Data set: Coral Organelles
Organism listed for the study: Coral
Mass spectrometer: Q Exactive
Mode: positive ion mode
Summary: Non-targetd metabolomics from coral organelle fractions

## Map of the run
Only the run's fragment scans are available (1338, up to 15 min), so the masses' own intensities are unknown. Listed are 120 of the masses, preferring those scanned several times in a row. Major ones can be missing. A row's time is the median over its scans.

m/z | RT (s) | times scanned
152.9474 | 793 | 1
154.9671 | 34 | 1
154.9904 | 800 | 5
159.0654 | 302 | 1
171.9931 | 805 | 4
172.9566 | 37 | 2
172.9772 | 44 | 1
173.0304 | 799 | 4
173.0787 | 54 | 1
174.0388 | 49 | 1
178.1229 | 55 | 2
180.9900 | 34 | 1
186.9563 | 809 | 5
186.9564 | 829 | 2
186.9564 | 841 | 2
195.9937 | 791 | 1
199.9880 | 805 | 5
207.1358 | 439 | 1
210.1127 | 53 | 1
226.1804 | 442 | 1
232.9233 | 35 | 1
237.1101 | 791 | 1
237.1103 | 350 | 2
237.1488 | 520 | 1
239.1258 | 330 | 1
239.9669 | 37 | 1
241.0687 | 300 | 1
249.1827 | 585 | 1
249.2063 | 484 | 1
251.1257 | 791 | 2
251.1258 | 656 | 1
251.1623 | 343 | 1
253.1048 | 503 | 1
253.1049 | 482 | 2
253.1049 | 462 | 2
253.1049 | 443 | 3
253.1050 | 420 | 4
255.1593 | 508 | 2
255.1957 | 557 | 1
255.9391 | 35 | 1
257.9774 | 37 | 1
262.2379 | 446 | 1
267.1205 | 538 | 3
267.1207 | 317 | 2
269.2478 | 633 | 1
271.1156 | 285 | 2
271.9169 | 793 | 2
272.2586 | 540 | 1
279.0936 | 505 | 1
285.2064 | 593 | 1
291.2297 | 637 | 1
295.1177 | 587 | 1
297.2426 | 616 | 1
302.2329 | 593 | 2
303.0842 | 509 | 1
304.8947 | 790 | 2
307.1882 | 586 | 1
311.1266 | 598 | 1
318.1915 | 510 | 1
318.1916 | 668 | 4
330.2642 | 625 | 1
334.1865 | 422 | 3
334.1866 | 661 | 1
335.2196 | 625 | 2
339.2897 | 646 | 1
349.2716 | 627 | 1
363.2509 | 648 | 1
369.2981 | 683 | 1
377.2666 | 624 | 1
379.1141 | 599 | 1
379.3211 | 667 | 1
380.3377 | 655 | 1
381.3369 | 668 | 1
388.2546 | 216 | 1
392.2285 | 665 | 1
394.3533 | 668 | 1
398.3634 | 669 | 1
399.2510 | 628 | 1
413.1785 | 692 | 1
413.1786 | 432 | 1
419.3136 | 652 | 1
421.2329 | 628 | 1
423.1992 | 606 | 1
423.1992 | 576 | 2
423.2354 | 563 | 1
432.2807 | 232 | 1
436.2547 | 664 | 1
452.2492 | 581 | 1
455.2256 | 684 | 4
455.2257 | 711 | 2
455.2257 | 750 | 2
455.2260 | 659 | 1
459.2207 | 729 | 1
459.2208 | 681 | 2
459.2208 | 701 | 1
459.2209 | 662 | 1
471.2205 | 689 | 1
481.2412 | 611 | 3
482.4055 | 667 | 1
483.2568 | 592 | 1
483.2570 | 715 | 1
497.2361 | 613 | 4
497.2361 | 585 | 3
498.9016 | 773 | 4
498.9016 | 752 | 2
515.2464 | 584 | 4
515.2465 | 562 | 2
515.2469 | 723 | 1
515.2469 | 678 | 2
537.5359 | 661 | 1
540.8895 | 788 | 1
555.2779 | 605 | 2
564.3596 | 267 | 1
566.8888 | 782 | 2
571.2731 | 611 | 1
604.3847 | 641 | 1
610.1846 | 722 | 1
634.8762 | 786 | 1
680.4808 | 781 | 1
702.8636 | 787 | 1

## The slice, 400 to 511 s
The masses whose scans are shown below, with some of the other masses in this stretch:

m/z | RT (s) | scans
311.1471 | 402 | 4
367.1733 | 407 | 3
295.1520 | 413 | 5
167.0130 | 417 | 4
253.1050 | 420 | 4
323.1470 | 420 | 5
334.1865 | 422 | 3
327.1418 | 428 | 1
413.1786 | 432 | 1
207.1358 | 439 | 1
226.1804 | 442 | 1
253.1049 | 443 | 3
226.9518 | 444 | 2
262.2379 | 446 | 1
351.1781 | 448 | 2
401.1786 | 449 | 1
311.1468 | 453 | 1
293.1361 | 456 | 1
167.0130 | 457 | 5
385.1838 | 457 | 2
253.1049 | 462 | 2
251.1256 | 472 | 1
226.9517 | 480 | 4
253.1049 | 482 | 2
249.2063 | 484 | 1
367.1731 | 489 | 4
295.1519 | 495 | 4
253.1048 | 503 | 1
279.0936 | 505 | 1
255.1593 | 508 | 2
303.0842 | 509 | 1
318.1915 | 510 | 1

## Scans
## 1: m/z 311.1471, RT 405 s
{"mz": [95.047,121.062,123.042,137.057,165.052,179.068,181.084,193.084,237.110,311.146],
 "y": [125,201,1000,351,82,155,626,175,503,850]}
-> Ion C14H24NaO6+, likely [M+Na]+ of C14H24O6; structure open.
Peak formulas, by exact mass: m/z 311.146 C14H24NaO6+ (precursor); m/z 165.052 C7H10NaO3+; m/z 95.047 C4H8NaO+

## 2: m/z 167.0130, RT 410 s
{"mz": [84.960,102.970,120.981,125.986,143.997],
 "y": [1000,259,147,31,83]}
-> Reads as inorganic or metal-containing ion.

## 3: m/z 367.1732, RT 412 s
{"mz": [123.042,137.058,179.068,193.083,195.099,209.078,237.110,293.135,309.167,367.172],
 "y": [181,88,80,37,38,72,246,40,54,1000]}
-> Ion C17H28NaO7+, likely [M+Na]+ of C17H28O7; structure open.
Peak formulas, by exact mass: m/z 367.172 C17H28NaO7+ (precursor); m/z 309.167 C15H26NaO5+ loss of C2H2O2; m/z 209.078 C9H14NaO4+

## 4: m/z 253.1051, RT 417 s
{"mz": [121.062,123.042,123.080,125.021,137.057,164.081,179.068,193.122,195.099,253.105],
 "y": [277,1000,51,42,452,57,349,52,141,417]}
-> Ion C11H18NaO5+, likely [M+Na]+ of C11H18O5; structure open.
Peak formulas, by exact mass: m/z 253.105 C11H18NaO5+ (precursor); m/z 125.021 C4H6NaO3+

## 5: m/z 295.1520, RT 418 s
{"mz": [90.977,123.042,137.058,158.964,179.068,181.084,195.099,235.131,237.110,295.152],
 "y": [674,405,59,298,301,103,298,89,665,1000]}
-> Ion formula probably C14H24NaO5+.
Peak formulas, by exact mass: m/z 295.152 C14H24NaO5+ (precursor); m/z 235.131 C12H20NaO3+ loss of C2H4O2

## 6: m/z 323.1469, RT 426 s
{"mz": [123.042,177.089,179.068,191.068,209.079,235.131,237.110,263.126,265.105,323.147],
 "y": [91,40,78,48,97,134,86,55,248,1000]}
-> Ion C15H24NaO6+, likely [M+Na]+ of C15H24O6; structure open.
Peak formulas, by exact mass: m/z 323.147 C15H24NaO6+ (precursor); m/z 265.105 C12H18NaO5+ loss of C3H6O; m/z 263.126 C13H20NaO4+ loss of C2H4O2; m/z 235.131 C12H20NaO3+ loss of C3H4O3; m/z 209.079 C9H14NaO4+; m/z 191.068 C9H12NaO3+; m/z 177.089 C9H14NaO2+

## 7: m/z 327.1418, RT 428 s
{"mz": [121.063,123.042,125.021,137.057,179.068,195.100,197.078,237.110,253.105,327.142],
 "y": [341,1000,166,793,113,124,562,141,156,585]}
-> Ion C14H24NaO7+, likely [M+Na]+ of C14H24O7; structure open.
Peak formulas, by exact mass: m/z 327.142 C14H24NaO7+ (precursor); m/z 253.105 C11H18NaO5+ loss of C3H6O2; m/z 197.078 C8H14NaO4+; m/z 125.021 C4H6NaO3+

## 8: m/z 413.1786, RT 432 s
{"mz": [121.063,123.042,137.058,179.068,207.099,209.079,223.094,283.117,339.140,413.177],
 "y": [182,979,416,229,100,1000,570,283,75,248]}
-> Ion C18H30NaO9+, likely [M+Na]+ of C18H30O9; structure open.
Peak formulas, by exact mass: m/z 413.177 C18H30NaO9+ (precursor); m/z 283.117 C14H19O6+; m/z 223.094 C10H16NaO4+; m/z 209.079 C9H14NaO4+; m/z 207.099 C10H16NaO3+

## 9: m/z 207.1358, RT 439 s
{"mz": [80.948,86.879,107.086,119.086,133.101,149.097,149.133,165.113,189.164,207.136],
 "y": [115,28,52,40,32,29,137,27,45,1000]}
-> Ion formula probably C11H20NaO2+.

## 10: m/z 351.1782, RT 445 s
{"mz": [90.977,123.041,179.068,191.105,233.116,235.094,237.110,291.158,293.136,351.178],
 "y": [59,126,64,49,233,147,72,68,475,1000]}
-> Ion C17H28NaO6+, likely [M+Na]+ of C17H28O6; structure open.
Peak formulas, by exact mass: m/z 351.178 C17H28NaO6+ (precursor); m/z 293.136 C14H22NaO5+ loss of C3H6O; m/z 291.158 C15H24NaO4+ loss of C2H4O2; m/z 235.094 C11H16NaO4+; m/z 233.116 C12H18NaO3+; m/z 191.105 C10H16NaO2+

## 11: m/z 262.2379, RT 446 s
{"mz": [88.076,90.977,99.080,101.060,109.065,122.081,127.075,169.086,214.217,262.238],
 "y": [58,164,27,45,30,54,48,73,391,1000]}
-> Ion formula probably C14H32NO3+.
Structure candidates for C14H32NO3 [M]+, most likely first: CCCCCCCCCC[N+](O)(CCO)CCO (in silico) 0.14; not listed 0.86
Peak formulas, by exact mass: m/z 262.238 C14H32NO3+ (precursor); m/z 214.217 C13H28NO+ loss of CH4O2; m/z 127.075 C7H11O2+; m/z 122.081 C4H12NO3+; m/z 109.065 C7H9O+; m/z 101.060 C5H9O2+; m/z 99.080 C6H11O+; m/z 88.076 C4H10NO+

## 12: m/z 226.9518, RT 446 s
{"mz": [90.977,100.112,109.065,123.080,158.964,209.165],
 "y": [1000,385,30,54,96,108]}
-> Reads as salt cluster ion.

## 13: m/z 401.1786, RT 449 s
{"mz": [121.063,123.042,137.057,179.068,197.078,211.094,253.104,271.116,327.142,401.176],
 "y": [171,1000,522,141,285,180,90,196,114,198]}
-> Ion formula probably C17H30NaO9+. A better scan would help confirm this.
Peak formulas, by exact mass: m/z 401.176 C17H30NaO9+ (precursor); m/z 327.142 C14H24NaO7+ loss of C3H6O2; m/z 271.116 C11H20NaO6+; m/z 253.104 C11H18NaO5+; m/z 211.094 C9H16NaO4+; m/z 197.078 C8H14NaO4+

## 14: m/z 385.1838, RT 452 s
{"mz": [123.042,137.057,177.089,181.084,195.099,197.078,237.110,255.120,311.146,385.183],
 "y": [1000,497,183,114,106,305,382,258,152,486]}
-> Ion formula probably C17H30NaO8+.
Peak formulas, by exact mass: m/z 385.183 C17H30NaO8+ (precursor); m/z 311.146 C14H24NaO6+ loss of C3H6O2; m/z 255.120 C11H20NaO5+; m/z 197.078 C8H14NaO4+; m/z 177.089 C9H14NaO2+

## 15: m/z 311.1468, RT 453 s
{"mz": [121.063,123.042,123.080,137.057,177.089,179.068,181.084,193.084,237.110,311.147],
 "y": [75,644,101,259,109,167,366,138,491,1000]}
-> Ion C14H24NaO6+, likely [M+Na]+ of C14H24O6; structure open.
Peak formulas, by exact mass: m/z 311.147 C14H24NaO6+ (precursor); m/z 177.089 C9H14NaO2+

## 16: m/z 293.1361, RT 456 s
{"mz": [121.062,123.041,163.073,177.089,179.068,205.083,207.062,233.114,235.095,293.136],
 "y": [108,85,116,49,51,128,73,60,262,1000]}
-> Ion C14H22NaO5+, likely [M+Na]+ of C14H22O5; structure open.
Peak formulas, by exact mass: m/z 293.136 C14H22NaO5+ (precursor); m/z 235.095 C11H16NaO4+ loss of C3H6O; m/z 233.114 C12H18NaO3+ loss of C2H4O2; m/z 207.062 C9H12NaO4+ loss of C5H10O; m/z 205.083 C10H14NaO3+ loss of C4H8O2; m/z 177.089 C9H14NaO2+; m/z 163.073 C8H12NaO2+

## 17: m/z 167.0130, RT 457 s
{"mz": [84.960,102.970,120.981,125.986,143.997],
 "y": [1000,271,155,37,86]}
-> Reads as inorganic or metal-containing ion.

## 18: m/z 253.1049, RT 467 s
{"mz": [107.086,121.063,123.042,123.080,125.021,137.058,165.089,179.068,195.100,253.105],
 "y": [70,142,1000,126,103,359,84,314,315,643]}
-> Ion C11H18NaO5+, likely [M+Na]+ of C11H18O5; structure open.
Peak formulas, by exact mass: m/z 253.105 C11H18NaO5+ (precursor); m/z 165.089 C8H14NaO2+ loss of C3H4O3; m/z 125.021 C4H6NaO3+; m/z 107.086 C8H11+

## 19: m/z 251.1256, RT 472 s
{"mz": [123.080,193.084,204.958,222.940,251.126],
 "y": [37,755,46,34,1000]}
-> Ion C12H20NaO4+, likely [M+Na]+ of C12H20O4; structure open.

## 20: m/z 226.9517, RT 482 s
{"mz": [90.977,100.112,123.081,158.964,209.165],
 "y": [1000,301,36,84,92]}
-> Reads as salt cluster ion.

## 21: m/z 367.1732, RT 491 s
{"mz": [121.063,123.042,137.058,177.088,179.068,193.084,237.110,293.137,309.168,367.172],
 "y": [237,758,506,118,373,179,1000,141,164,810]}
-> Ion C17H28NaO7+, likely [M+Na]+ of C17H28O7; structure open.
Peak formulas, by exact mass: m/z 367.172 C17H28NaO7+ (precursor); m/z 309.168 C15H26NaO5+ loss of C2H2O2; m/z 293.137 C14H22NaO5+ loss of C3H6O2

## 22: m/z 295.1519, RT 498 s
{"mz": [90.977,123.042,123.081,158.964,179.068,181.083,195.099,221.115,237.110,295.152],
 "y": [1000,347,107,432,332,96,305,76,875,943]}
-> Ion formula probably C14H24NaO5+.
Peak formulas, by exact mass: m/z 295.152 C14H24NaO5+ (precursor); m/z 221.115 C11H18NaO3+ loss of C3H6O2

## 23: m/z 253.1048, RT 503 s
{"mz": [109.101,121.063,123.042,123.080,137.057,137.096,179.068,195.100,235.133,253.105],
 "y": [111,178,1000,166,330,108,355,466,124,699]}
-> Ion C11H18NaO5+, likely [M+Na]+ of C11H18O5; structure open.
Peak formulas, by exact mass: m/z 253.105 C11H18NaO5+ (precursor); m/z 137.096 C9H13O+; m/z 109.101 C8H13+

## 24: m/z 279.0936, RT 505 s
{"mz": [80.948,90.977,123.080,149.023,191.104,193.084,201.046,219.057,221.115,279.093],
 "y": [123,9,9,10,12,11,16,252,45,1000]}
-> Ion formula C18H16OP+; adduct and structure open.

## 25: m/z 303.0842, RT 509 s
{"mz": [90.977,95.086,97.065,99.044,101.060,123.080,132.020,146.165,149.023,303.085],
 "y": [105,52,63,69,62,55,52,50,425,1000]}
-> Ion formula probably C14H16NaO6+.
Structure candidates for C14H16O6 [M+Na]+, most likely first: Ethyl phthalyl ethyl glycolate, CCOC(=O)COC(=O)c1ccccc1C(=O)OCC 0.14; [1,3-benzodioxol-5-yl(propanoyloxy)methyl] propanoate, CCC(=O)OC(OC(=O)CC)c1ccc2c(c1)OCO2 0.05; not listed 0.81
Peak formulas, by exact mass: m/z 303.085 C14H16NaO6+ (precursor); m/z 149.023 C8H5O3+; m/z 101.060 C5H9O2+; m/z 99.044 C5H7O2+; m/z 97.065 C6H9O+; m/z 95.086 C7H11+

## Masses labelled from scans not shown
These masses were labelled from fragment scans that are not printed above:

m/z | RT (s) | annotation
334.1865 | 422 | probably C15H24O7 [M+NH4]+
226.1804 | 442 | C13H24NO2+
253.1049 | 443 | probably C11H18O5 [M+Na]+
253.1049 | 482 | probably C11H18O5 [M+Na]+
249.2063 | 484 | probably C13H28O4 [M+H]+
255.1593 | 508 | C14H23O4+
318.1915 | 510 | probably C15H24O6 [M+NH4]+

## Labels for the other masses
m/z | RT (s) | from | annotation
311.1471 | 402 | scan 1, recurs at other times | probably C14H24O6 [M+Na]+ (perhaps background, or a peak's tail)
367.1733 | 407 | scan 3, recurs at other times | probably C17H28O7 [M+Na]+ (perhaps background, or a peak's tail)
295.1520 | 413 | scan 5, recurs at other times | tentatively C14H24NaO5+ (perhaps background, or a peak's tail)
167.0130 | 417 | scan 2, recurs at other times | probably an inorganic or metal-containing ion (perhaps background, or a peak's tail)
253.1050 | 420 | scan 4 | probably C11H18O5 [M+Na]+
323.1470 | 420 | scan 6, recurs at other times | probably C15H24O6 [M+Na]+ (perhaps background, or a peak's tail)
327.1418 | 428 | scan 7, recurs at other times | probably C14H24O7 [M+Na]+ (perhaps background, or a peak's tail)
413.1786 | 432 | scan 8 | probably C18H30O9 [M+Na]+
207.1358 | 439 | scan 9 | tentatively C11H20NaO2+
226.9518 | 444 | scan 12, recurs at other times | probably a salt cluster ion (perhaps background, or a peak's tail)
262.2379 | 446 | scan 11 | tentatively C14H32NO3+
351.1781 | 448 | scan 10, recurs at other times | probably C17H28O6 [M+Na]+ (perhaps background, or a peak's tail)
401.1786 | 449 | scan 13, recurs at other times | tentatively C17H30NaO9+ (perhaps background, or a peak's tail)
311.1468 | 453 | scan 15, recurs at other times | probably C14H24O6 [M+Na]+ (perhaps background, or a peak's tail)
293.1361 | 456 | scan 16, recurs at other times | probably C14H22O5 [M+Na]+ (perhaps background, or a peak's tail)
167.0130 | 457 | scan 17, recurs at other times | probably an inorganic or metal-containing ion (perhaps background, or a peak's tail)
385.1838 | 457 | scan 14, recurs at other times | tentatively C17H30NaO8+ (perhaps background, or a peak's tail)
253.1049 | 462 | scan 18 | probably C11H18O5 [M+Na]+
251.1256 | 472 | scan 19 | probably C12H20O4 [M+Na]+
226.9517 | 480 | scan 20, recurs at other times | probably a salt cluster ion (perhaps background, or a peak's tail)
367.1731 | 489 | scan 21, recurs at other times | probably C17H28O7 [M+Na]+ (perhaps background, or a peak's tail)
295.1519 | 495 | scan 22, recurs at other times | tentatively C14H24NaO5+ (perhaps background, or a peak's tail)
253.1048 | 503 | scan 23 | probably C11H18O5 [M+Na]+
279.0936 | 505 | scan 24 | probably C18H16OP+
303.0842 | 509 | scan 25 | tentatively C14H16NaO6+